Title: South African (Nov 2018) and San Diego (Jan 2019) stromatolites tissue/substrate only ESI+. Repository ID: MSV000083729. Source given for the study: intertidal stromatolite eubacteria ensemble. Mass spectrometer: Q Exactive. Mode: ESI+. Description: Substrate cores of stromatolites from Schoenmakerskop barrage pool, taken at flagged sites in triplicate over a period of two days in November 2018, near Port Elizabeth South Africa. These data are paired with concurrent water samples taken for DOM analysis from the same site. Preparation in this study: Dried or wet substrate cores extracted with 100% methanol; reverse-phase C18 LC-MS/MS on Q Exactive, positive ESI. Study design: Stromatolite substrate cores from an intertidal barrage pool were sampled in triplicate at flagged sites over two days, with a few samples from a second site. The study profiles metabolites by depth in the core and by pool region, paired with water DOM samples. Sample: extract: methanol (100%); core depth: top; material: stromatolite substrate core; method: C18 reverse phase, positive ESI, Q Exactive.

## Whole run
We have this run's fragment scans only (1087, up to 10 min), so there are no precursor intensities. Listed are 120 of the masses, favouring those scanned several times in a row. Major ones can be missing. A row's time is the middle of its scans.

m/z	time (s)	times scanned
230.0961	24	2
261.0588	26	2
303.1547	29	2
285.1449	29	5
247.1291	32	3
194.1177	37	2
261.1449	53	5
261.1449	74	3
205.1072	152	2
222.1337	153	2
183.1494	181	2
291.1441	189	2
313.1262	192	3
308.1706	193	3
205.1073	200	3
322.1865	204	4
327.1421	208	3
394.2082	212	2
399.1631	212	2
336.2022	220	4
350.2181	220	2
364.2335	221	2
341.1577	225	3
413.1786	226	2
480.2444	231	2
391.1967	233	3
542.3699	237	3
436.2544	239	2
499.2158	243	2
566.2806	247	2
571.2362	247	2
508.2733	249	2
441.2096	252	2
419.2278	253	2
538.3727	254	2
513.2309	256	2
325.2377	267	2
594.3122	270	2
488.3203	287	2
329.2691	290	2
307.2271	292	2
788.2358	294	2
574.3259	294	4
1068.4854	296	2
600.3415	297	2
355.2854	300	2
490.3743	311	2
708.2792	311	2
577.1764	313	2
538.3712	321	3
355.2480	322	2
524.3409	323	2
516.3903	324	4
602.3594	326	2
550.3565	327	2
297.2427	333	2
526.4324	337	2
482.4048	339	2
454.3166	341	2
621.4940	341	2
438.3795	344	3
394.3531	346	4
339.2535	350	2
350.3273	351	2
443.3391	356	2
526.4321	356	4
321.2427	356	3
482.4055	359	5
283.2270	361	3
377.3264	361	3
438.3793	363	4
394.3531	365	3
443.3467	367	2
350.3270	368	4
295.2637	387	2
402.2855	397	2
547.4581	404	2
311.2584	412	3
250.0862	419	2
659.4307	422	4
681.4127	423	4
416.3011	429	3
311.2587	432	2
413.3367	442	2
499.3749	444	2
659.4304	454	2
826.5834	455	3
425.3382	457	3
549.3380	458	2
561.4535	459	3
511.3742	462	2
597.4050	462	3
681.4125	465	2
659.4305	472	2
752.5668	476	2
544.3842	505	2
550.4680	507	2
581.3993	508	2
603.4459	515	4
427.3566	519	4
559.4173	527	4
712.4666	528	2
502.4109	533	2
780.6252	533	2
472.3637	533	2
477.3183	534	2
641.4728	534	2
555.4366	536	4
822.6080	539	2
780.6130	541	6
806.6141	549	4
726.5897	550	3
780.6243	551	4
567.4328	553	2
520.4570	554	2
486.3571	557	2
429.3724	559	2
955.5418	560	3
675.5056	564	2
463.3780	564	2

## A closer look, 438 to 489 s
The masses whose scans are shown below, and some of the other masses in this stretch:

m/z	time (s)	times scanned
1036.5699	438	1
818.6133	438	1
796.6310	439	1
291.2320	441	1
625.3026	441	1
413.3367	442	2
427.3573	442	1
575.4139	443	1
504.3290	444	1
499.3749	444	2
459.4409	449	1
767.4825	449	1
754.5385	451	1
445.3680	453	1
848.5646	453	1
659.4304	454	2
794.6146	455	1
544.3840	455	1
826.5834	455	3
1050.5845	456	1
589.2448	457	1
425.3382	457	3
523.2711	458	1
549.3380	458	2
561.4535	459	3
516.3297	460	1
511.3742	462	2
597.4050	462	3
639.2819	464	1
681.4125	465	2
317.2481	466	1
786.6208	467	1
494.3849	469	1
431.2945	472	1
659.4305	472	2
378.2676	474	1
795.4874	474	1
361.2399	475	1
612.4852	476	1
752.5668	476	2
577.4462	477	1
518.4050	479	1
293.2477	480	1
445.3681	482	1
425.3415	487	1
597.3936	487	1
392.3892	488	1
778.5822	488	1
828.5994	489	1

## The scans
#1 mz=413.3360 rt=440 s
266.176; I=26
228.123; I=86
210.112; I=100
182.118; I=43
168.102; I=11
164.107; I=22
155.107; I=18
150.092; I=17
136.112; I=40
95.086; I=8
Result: Best ion formula, uncertain: C23H45N2O4+. Confidence 0.78.
Annotated peaks: m/z 95.086 C7H11+; m/z 136.112 C9H14N+; m/z 150.092 C9H12NO+; m/z 155.107 C9H15O2+; m/z 164.107 C10H14NO+; m/z 168.102 C9H14NO2+; m/z 182.118 C10H16NO2+; m/z 210.112 C11H16NO3+; m/z 228.123 C11H18NO4+

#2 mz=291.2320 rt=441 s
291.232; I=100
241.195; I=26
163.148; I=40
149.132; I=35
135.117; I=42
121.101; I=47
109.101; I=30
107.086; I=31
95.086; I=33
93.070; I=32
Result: The ion is C19H31O2+. Confidence 1.00.
Annotated peaks: m/z 93.070 C7H9+; m/z 95.086 C7H11+; m/z 107.086 C8H11+; m/z 109.101 C8H13+; m/z 121.101 C9H13+; m/z 135.117 C10H15+; m/z 149.132 C11H17+; m/z 163.148 C12H19+; m/z 241.195 C18H25+; m/z 291.232 C19H31O2+ (precursor)

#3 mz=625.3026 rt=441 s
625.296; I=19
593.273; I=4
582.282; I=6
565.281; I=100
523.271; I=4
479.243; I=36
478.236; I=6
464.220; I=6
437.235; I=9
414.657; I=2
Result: Likely formula C36H40N4O6 ([M+H]+, ion C36H41N4O6+). Confidence 0.79. Class: Tetrapyrroles and derivatives.
Annotated peaks: m/z 437.235 C28H29N4O+; m/z 523.271 C32H35N4O3+; m/z 565.281 C34H37N4O4+ (C2H4O2 lost); m/z 625.296 C36H41N4O6+ (precursor)

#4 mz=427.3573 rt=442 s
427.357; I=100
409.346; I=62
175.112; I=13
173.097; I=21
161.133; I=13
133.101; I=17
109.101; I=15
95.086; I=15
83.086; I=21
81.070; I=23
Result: Likely formula C29H46O2 ([M+H]+, ion C29H47O2+). Confidence 0.72.
Annotated peaks: m/z 81.070 C6H9+; m/z 83.086 C6H11+; m/z 95.086 C7H11+; m/z 109.101 C8H13+; m/z 133.101 C10H13+; m/z 161.133 C12H17+; m/z 173.097 C12H13O+; m/z 175.112 C12H15O+; m/z 409.346 C29H45O+ (H2O lost); m/z 427.357 C29H47O2+ (precursor)

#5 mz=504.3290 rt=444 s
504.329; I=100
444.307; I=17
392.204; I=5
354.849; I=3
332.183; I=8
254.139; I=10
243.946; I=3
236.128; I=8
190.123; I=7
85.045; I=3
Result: Formula candidates: C24H46N3O8+, score 0.16. Mass differences fit C2H4O2 to 444.307.

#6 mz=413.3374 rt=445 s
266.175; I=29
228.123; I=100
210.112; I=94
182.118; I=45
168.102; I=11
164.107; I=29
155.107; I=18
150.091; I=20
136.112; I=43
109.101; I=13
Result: Best ion formula, uncertain: C23H45N2O4+. Confidence 0.78.
Annotated peaks: m/z 109.101 C8H13+; m/z 136.112 C9H14N+; m/z 150.091 C9H12NO+; m/z 155.107 C9H15O2+; m/z 164.107 C10H14NO+; m/z 168.102 C9H14NO2+; m/z 182.118 C10H16NO2+; m/z 210.112 C11H16NO3+; m/z 228.123 C11H18NO4+

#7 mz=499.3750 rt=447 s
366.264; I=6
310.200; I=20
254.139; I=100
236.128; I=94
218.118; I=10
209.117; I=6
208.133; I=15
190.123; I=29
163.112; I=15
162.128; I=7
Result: Best ion formula, uncertain: C27H51N2O6+. Confidence 0.61.
Annotated peaks: m/z 162.128 C11H16N+; m/z 163.112 C11H15O+; m/z 190.123 C12H16NO+; m/z 208.133 C12H18NO2+; m/z 209.117 C12H17O3+; m/z 218.118 C13H16NO2+; m/z 236.128 C13H18NO3+; m/z 254.139 C13H20NO4+; m/z 310.200 C17H28NO4+; m/z 366.264 C21H36NO4+

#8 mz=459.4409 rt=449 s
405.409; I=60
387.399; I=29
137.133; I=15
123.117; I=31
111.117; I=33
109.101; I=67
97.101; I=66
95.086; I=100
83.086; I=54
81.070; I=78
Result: [M+H]+ of C28H58O4; a weak lead is octacosane-1,3,25,27-tetrol, CC(O)CC(O)CCCCCCCCCCCCCCCCCCCCCC(O)CCO or something close to it. Confidence 0.51. Class: Fatty Acyls.
Chance of each structure for C28H58O4 [M+H]+: octacosane-1,3,25,27-tetrol, CC(O)CC(O)CCCCCCCCCCCCCCCCCCCCCC(O)CCO, p=26%; OCCCC(O)CCCCCCCCCCCCCCCCCCCCCC(O)CCO (in silico), p=3%; something else, p=71%
Annotated peaks: m/z 81.070 C6H9+; m/z 83.086 C6H11+; m/z 95.086 C7H11+; m/z 97.101 C7H13+; m/z 109.101 C8H13+; m/z 111.117 C8H15+; m/z 123.117 C9H15+; m/z 137.133 C10H17+; m/z 387.399 C28H51+; m/z 405.409 C28H53O+ (3 H2O lost)

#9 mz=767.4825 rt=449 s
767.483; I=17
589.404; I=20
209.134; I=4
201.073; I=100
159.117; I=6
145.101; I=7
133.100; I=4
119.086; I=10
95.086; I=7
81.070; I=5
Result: Likely formula C47H68O7 ([M+Na]+, ion C47H68NaO7+). Confidence 0.91.
Annotated peaks: m/z 81.070 C6H9+; m/z 95.086 C7H11+; m/z 119.086 C9H11+; m/z 145.101 C11H13+; m/z 159.117 C12H15+; m/z 201.073 C7H14NaO5+; m/z 589.404 C40H54NaO2+; m/z 767.483 C47H68NaO7+ (precursor)

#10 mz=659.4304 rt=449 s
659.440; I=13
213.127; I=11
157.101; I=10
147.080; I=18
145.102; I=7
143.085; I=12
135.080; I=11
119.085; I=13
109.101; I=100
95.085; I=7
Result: Tentative: Fucoxanthin (C42H58O6, [M+H]+), CC(=O)OC1CC(C)(C)C(=C=CC(C)=CC=CC(C)=CC=CC=C(C)C=CC=C(C)C(=O)CC23OC2(C)CC(O)CC3(C)C)C(C)(O)C1, or a close isomer.
Annotated peaks: m/z 95.085 C7H11+; m/z 109.101 C8H13+; m/z 119.085 C9H11+; m/z 135.080 C9H11O+; m/z 143.085 C11H11+; m/z 145.102 C11H13+; m/z 147.080 C10H11O+; m/z 157.101 C12H13+; m/z 213.127 C15H17O+

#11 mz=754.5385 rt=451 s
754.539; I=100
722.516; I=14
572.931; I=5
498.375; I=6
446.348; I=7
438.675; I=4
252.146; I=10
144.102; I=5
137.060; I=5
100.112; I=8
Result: Best ion formula, uncertain: C42H77NO8P+.

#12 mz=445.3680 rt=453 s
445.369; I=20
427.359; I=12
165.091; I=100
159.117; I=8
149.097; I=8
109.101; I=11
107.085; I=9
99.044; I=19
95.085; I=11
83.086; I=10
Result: The ion is C29H49O3+. Confidence 1.00.
Annotated peaks: m/z 83.086 C6H11+; m/z 95.085 C7H11+; m/z 99.044 C5H7O2+; m/z 107.085 C8H11+; m/z 109.101 C8H13+; m/z 149.097 C10H13O+; m/z 159.117 C12H15+; m/z 165.091 C10H13O2+; m/z 427.359 C29H47O2+ (H2O lost); m/z 445.369 C29H49O3+ (precursor)

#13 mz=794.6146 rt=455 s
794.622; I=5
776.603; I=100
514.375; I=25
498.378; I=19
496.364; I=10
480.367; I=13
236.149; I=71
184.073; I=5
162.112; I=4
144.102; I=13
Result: Mass differences fit H2O to 776.603. Low-mass fragments fit 144.102 C7H14NO2+.

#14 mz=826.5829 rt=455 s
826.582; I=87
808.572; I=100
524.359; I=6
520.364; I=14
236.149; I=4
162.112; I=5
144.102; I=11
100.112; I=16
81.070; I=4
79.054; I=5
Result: Mass differences fit H2O to 808.572. Low-mass fragments fit 144.102 C7H14NO2+, 100.112 C6H14N+.

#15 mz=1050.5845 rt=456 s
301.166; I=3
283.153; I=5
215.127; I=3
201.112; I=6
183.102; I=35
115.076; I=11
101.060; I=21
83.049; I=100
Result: Low-mass fragments fit 115.076 C6H11O2+, 101.060 C5H9O2+, 83.049 C5H7O+.

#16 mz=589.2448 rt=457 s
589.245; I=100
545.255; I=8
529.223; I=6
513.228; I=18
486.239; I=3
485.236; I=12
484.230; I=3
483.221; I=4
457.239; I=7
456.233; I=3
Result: Mass differences fit CO2 to 545.255, C2H4O2 to 529.223.

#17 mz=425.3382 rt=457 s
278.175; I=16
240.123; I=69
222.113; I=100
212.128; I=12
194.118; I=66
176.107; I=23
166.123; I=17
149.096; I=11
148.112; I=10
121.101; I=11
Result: Likely formula C24H41NO4 ([M+NH4]+, ion C24H45N2O4+). Confidence 0.92.
Annotated peaks: m/z 121.101 C9H13+; m/z 148.112 C10H14N+; m/z 149.096 C10H13O+; m/z 166.123 C10H16NO+; m/z 176.107 C11H14NO+; m/z 194.118 C11H16NO2+; m/z 212.128 C11H18NO3+; m/z 222.113 C12H16NO3+; m/z 240.123 C12H18NO4+

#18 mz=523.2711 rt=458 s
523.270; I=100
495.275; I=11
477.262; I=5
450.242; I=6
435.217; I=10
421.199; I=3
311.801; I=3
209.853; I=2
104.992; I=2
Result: Formula candidates: C31H39O7+, score 0.49. Mass differences fit CO to 495.275.

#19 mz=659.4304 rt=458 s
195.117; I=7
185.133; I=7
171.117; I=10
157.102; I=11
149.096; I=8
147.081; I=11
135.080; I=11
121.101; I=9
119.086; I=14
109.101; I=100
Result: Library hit: Fucoxanthin; C42H58O6; [M+H]+; CC(=O)OC1CC(C)(C)C(=C=CC(C)=CC=CC(C)=CC=CC=C(C)C=CC=C(C)C(=O)CC23OC2(C)CC(O)CC3(C)C)C(C)(O)C1.
Annotated peaks: m/z 109.101 C8H13+; m/z 119.086 C9H11+; m/z 121.101 C9H13+; m/z 135.080 C9H11O+; m/z 147.081 C10H11O+; m/z 149.096 C10H13O+; m/z 157.102 C12H13+; m/z 171.117 C13H15+; m/z 185.133 C14H17+; m/z 195.117 C15H15+

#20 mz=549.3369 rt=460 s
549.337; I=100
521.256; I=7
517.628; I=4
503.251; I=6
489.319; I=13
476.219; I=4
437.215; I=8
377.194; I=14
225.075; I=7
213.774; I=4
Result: Likely formula C29H50O8 ([M+Na]+, ion C29H50NaO8+). Confidence 0.91.
Annotated peaks: m/z 225.075 C11H13O5+; m/z 377.194 C19H30NaO6+; m/z 437.215 C21H34NaO8+; m/z 489.319 C27H46NaO6+ (C2H4O2 lost); m/z 549.337 C29H50NaO8+ (precursor)

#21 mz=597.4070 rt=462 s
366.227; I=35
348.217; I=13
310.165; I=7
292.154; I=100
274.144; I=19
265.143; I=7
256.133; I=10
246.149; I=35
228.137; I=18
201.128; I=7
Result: The ion is best explained as C28H53N8O6+.
Annotated peaks: m/z 201.128 C14H17O+; m/z 246.149 C15H20NO2+; m/z 256.133 C16H18NO2+; m/z 265.143 C15H21O4+; m/z 274.144 C16H20NO3+; m/z 292.154 C16H22NO4+; m/z 348.217 C20H30NO4+; m/z 366.227 C20H32NO5+

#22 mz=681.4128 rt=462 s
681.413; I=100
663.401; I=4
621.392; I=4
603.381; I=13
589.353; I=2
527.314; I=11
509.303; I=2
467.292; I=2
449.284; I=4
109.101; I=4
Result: Likely formula C42H58O6 ([M+Na]+, ion C42H58NaO6+). Confidence 0.98. Class: Prenol lipids.
Annotated peaks: m/z 109.101 C8H13+; m/z 467.292 C31H40NaO2+; m/z 509.303 C33H42NaO3+; m/z 621.392 C40H54NaO4+ (C2H4O2 lost); m/z 663.401 C42H56NaO5+ (H2O lost); m/z 681.413 C42H58NaO6+ (precursor)

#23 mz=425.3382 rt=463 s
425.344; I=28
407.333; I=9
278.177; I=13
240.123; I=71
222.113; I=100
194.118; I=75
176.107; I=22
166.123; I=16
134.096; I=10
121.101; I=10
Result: Likely formula C24H41NO4 ([M+NH4]+, ion C24H45N2O4+). Confidence 0.91.
Annotated peaks: m/z 121.101 C9H13+; m/z 134.096 C9H12N+; m/z 166.123 C10H16NO+; m/z 176.107 C11H14NO+; m/z 194.118 C11H16NO2+; m/z 222.113 C12H16NO3+; m/z 240.123 C12H18NO4+

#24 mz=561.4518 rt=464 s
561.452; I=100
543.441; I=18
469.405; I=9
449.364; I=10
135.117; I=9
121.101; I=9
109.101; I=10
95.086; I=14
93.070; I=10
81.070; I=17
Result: Formula only (level 4): ion C35H61O5+; adduct uncertain.
Annotated peaks: m/z 81.070 C6H9+; m/z 93.070 C7H9+; m/z 95.086 C7H11+; m/z 109.101 C8H13+; m/z 121.101 C9H13+; m/z 135.117 C10H15+; m/z 449.364 C28H49O4+; m/z 469.405 C32H53O2+ (C3H8O3 lost); m/z 543.441 C35H59O4+ (H2O lost); m/z 561.452 C35H61O5+ (precursor)

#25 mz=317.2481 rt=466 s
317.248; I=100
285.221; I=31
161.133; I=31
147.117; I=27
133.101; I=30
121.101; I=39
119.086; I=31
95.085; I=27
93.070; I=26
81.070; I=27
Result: The ion is C21H33O2+. Confidence 1.00.
Annotated peaks: m/z 81.070 C6H9+; m/z 93.070 C7H9+; m/z 95.085 C7H11+; m/z 119.086 C9H11+; m/z 121.101 C9H13+; m/z 133.101 C10H13+; m/z 147.117 C11H15+; m/z 161.133 C12H17+; m/z 285.221 C20H29O+ (CH4O lost); m/z 317.248 C21H33O2+ (precursor)

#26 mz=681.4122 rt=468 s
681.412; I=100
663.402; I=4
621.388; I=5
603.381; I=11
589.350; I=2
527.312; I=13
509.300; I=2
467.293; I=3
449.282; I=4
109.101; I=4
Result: Likely formula C42H58O6 ([M+Na]+, ion C42H58NaO6+). Confidence 0.98. Class: Prenol lipids.
Annotated peaks: m/z 109.101 C8H13+; m/z 449.282 C31H38NaO+; m/z 509.300 C33H42NaO3+; m/z 527.312 C33H44NaO4+; m/z 663.402 C42H56NaO5+ (H2O lost); m/z 681.412 C42H58NaO6+ (precursor)

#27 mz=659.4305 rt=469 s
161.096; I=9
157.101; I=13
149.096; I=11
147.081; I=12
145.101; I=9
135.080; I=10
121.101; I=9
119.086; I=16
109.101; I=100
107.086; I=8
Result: [M+H]+, C42H58O6, CC(=O)OC1CC(C)(C)C(=C=CC(C)=CC=CC(C)=CC=CC=C(C)C=CC=C(C)C(=O)CC23OC2(C)CC(O)CC3(C)C)C(C)(O)C1, Fucoxanthin [level 2].
Annotated peaks: m/z 107.086 C8H11+; m/z 109.101 C8H13+; m/z 119.086 C9H11+; m/z 121.101 C9H13+; m/z 135.080 C9H11O+; m/z 145.101 C11H13+; m/z 147.081 C10H11O+; m/z 149.096 C10H13O+; m/z 157.101 C12H13+; m/z 161.096 C11H13O+

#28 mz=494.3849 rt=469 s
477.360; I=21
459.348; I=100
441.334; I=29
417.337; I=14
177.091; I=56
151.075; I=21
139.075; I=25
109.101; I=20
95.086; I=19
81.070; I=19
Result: Best ion formula, uncertain: C29H52NO5+. Confidence 0.69.
Annotated peaks: m/z 81.070 C6H9+; m/z 95.086 C7H11+; m/z 109.101 C8H13+; m/z 139.075 C8H11O2+; m/z 151.075 C9H11O2+; m/z 177.091 C11H13O2+; m/z 417.337 C27H45O3+ (C2H7NO2 lost); m/z 459.348 C29H47O4+ (H2O + NH3 lost); m/z 477.360 C29H49O5+ (NH3 lost)

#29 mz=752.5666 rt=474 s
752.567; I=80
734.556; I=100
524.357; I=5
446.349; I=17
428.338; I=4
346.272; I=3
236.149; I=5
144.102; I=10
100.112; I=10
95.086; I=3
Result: Ion C43H78NO9+; neutral C43H77NO9, RDBE 6; structure open.
Annotated peaks: m/z 100.112 C6H14N+; m/z 144.102 C7H14NO2+; m/z 236.149 C10H22NO5+; m/z 446.349 C24H48NO6+; m/z 524.357 C29H50NO7+; m/z 734.556 C43H76NO8+ (H2O lost); m/z 752.567 C43H78NO9+ (precursor)

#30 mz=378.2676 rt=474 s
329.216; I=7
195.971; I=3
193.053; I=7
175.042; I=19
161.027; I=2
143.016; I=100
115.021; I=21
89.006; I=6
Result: The ion is C19H40NO4S+. Confidence 0.97. Class: Carboxylic acids and derivatives.
Annotated peaks: m/z 89.006 C3H5OS+; m/z 115.021 C5H7OS+; m/z 143.016 C6H7O2S+; m/z 175.042 C7H11O3S+; m/z 193.053 C7H13O4S+; m/z 329.216 C18H33O3S+

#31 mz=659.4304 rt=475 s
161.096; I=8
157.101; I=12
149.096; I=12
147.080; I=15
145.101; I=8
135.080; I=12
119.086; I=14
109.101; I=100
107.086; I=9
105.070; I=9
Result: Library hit: Fucoxanthin; C42H58O6; [M+H]+; C(=CC(C)=CC=CC=C(C)C=CC=C(C)C=C=C1C(C)(C)CC(OC(C)=O)CC1(C)O)C=C(C)C(=O)CC12OC1(C)CC(O)CC2(C)C. Belongs to Lipids and lipid-like molecules / Prenol lipids.
Annotated peaks: m/z 105.070 C8H9+; m/z 107.086 C8H11+; m/z 109.101 C8H13+; m/z 119.086 C9H11+; m/z 135.080 C9H11O+; m/z 145.101 C11H13+; m/z 147.080 C10H11O+; m/z 149.096 C10H13O+; m/z 157.101 C12H13+; m/z 161.096 C11H13O+

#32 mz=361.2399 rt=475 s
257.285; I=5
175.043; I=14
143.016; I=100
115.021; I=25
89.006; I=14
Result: [M+H]+ of C19H36O4S; a weak lead is methyl 3-(3-dodecoxy-3-oxopropyl)sulfanylpropanoate, CCCCCCCCCCCCOC(=O)CCSCCC(=O)OC or something close to it. Confidence 0.51.
Annotated peaks: m/z 89.006 C3H5OS+; m/z 115.021 C5H7OS+; m/z 143.016 C6H7O2S+; m/z 175.043 C7H11O3S+; m/z 257.285 C17H37O+

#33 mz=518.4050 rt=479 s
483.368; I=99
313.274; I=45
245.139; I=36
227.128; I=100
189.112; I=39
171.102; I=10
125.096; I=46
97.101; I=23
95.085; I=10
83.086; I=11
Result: The ion is C28H56NO7+. Confidence 1.00. Class: Glycerolipids.
Annotated peaks: m/z 83.086 C6H11+; m/z 95.085 C7H11+; m/z 97.101 C7H13+; m/z 125.096 C8H13O+; m/z 171.102 C9H15O3+; m/z 189.112 C9H17O4+; m/z 227.128 C12H19O4+; m/z 245.139 C12H21O5+; m/z 313.274 C19H37O3+; m/z 483.368 C28H51O6+ (H2O + NH3 lost)

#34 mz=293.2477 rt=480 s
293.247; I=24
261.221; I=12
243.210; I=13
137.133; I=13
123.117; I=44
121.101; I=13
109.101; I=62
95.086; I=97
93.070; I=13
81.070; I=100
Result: A weak lead: FA 18:3 methyl ester, C19H32O2, [M+H]+. Confidence 0.54.
Annotated peaks: m/z 81.070 C6H9+; m/z 93.070 C7H9+; m/z 95.086 C7H11+; m/z 109.101 C8H13+; m/z 121.101 C9H13+; m/z 123.117 C9H15+; m/z 137.133 C10H17+; m/z 243.210 C18H27+; m/z 261.221 C18H29O+ (CH4O lost); m/z 293.247 C19H33O2+ (precursor)

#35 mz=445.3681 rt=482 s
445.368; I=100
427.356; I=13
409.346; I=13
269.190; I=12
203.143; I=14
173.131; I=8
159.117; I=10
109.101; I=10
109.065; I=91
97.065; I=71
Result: The ion is C29H49O3+. Confidence 1.00. Class: Steroids and steroid derivatives.
Annotated peaks: m/z 97.065 C6H9O+; m/z 109.065 C7H9O+; m/z 109.101 C8H13+; m/z 159.117 C12H15+; m/z 203.143 C14H19O+; m/z 409.346 C29H45O+ (2 H2O lost); m/z 427.356 C29H47O2+ (H2O lost); m/z 445.368 C29H49O3+ (precursor)

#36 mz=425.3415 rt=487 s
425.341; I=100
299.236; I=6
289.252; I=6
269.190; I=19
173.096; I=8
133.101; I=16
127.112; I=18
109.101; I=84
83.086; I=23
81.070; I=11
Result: The ion is C29H45O2+. Confidence 0.99. Class: Steroids and steroid derivatives.
Annotated peaks: m/z 81.070 C6H9+; m/z 83.086 C6H11+; m/z 109.101 C8H13+; m/z 127.112 C8H15O+; m/z 133.101 C10H13+; m/z 173.096 C12H13O+; m/z 269.190 C19H25O+; m/z 289.252 C20H33O+; m/z 299.236 C21H31O+; m/z 425.341 C29H45O2+ (precursor)

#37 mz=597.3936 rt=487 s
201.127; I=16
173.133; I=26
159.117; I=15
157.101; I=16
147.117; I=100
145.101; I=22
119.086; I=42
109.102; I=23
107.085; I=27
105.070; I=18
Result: The ion is C40H53O4+. Confidence 1.00. Class: Prenol lipids.
Annotated peaks: m/z 105.070 C8H9+; m/z 107.085 C8H11+; m/z 109.102 C8H13+; m/z 119.086 C9H11+; m/z 145.101 C11H13+; m/z 147.117 C11H15+; m/z 157.101 C12H13+; m/z 159.117 C12H15+; m/z 173.133 C13H17+; m/z 201.127 C14H17O+

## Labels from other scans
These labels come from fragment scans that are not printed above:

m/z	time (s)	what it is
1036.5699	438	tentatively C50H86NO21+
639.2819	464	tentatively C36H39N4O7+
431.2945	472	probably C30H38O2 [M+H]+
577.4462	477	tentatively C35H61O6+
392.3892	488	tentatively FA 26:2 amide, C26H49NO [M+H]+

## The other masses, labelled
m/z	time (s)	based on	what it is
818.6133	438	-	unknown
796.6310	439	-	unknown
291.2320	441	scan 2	C19H31O2+
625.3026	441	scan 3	probably C36H40N4O6 [M+H]+
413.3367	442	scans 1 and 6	tentatively C23H45N2O4+
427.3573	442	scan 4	probably C29H46O2 [M+H]+
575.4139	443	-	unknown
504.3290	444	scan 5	unknown
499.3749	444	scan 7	tentatively C27H51N2O6+
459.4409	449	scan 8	tentatively octacosane-1,3,25,27-tetrol or an isomer, C28H58O4 [M+H]+
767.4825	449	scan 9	probably C47H68O7 [M+Na]+
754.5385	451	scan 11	tentatively C42H77NO8P+
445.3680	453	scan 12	C29H49O3+
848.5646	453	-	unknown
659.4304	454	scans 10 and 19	putatively Fucoxanthin, C42H58O6 [M+H]+
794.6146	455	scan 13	unknown
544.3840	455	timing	probably [M+NH4]+ of the molecule that gives 549.3380 (C29H50O8)
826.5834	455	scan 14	unknown
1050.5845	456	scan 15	unknown
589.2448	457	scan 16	unknown
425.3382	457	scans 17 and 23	probably C24H41NO4 [M+NH4]+
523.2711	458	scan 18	unknown
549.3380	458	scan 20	probably C29H50O8 [M+Na]+
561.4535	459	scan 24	C35H61O5+
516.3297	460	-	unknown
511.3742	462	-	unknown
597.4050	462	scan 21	C28H53N8O6+
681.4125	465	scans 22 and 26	probably C42H58O6 [M+Na]+
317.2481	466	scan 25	C21H33O2+
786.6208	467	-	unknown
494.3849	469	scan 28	tentatively C29H52NO5+
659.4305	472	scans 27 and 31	putatively Fucoxanthin, C42H58O6 [M+H]+
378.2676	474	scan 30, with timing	probably [M+NH4]+ of the molecule that gives 361.2399 (C19H36O4S), usually a lab contaminant
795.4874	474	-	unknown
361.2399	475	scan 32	tentatively methyl 3-(3-dodecoxy-3-oxopropyl)sulfanylpropanoate or an isomer, C19H36O4S [M+H]+, usually a lab contaminant
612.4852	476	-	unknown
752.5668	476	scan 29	C43H78NO9+
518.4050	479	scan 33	C28H56NO7+
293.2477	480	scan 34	tentatively FA 18:3 methyl ester, C19H32O2 [M+H]+
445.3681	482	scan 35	C29H49O3+
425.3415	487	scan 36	C29H45O2+
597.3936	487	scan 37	C40H53O4+
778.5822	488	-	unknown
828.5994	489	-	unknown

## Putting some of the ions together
- At 458 s, 2 masses probably come from one molecule, C29H50O8: 549.3380 [M+Na]+ and 544.3840 [M+NH4]+.
- At 475 s, 2 masses probably come from one molecule, tentatively methyl 3-(3-dodecoxy-3-oxopropyl)sulfanylpropanoate or an isomer (C19H36O4S), usually a lab contaminant: 361.2399 [M+H]+ and 378.2676 [M+NH4]+.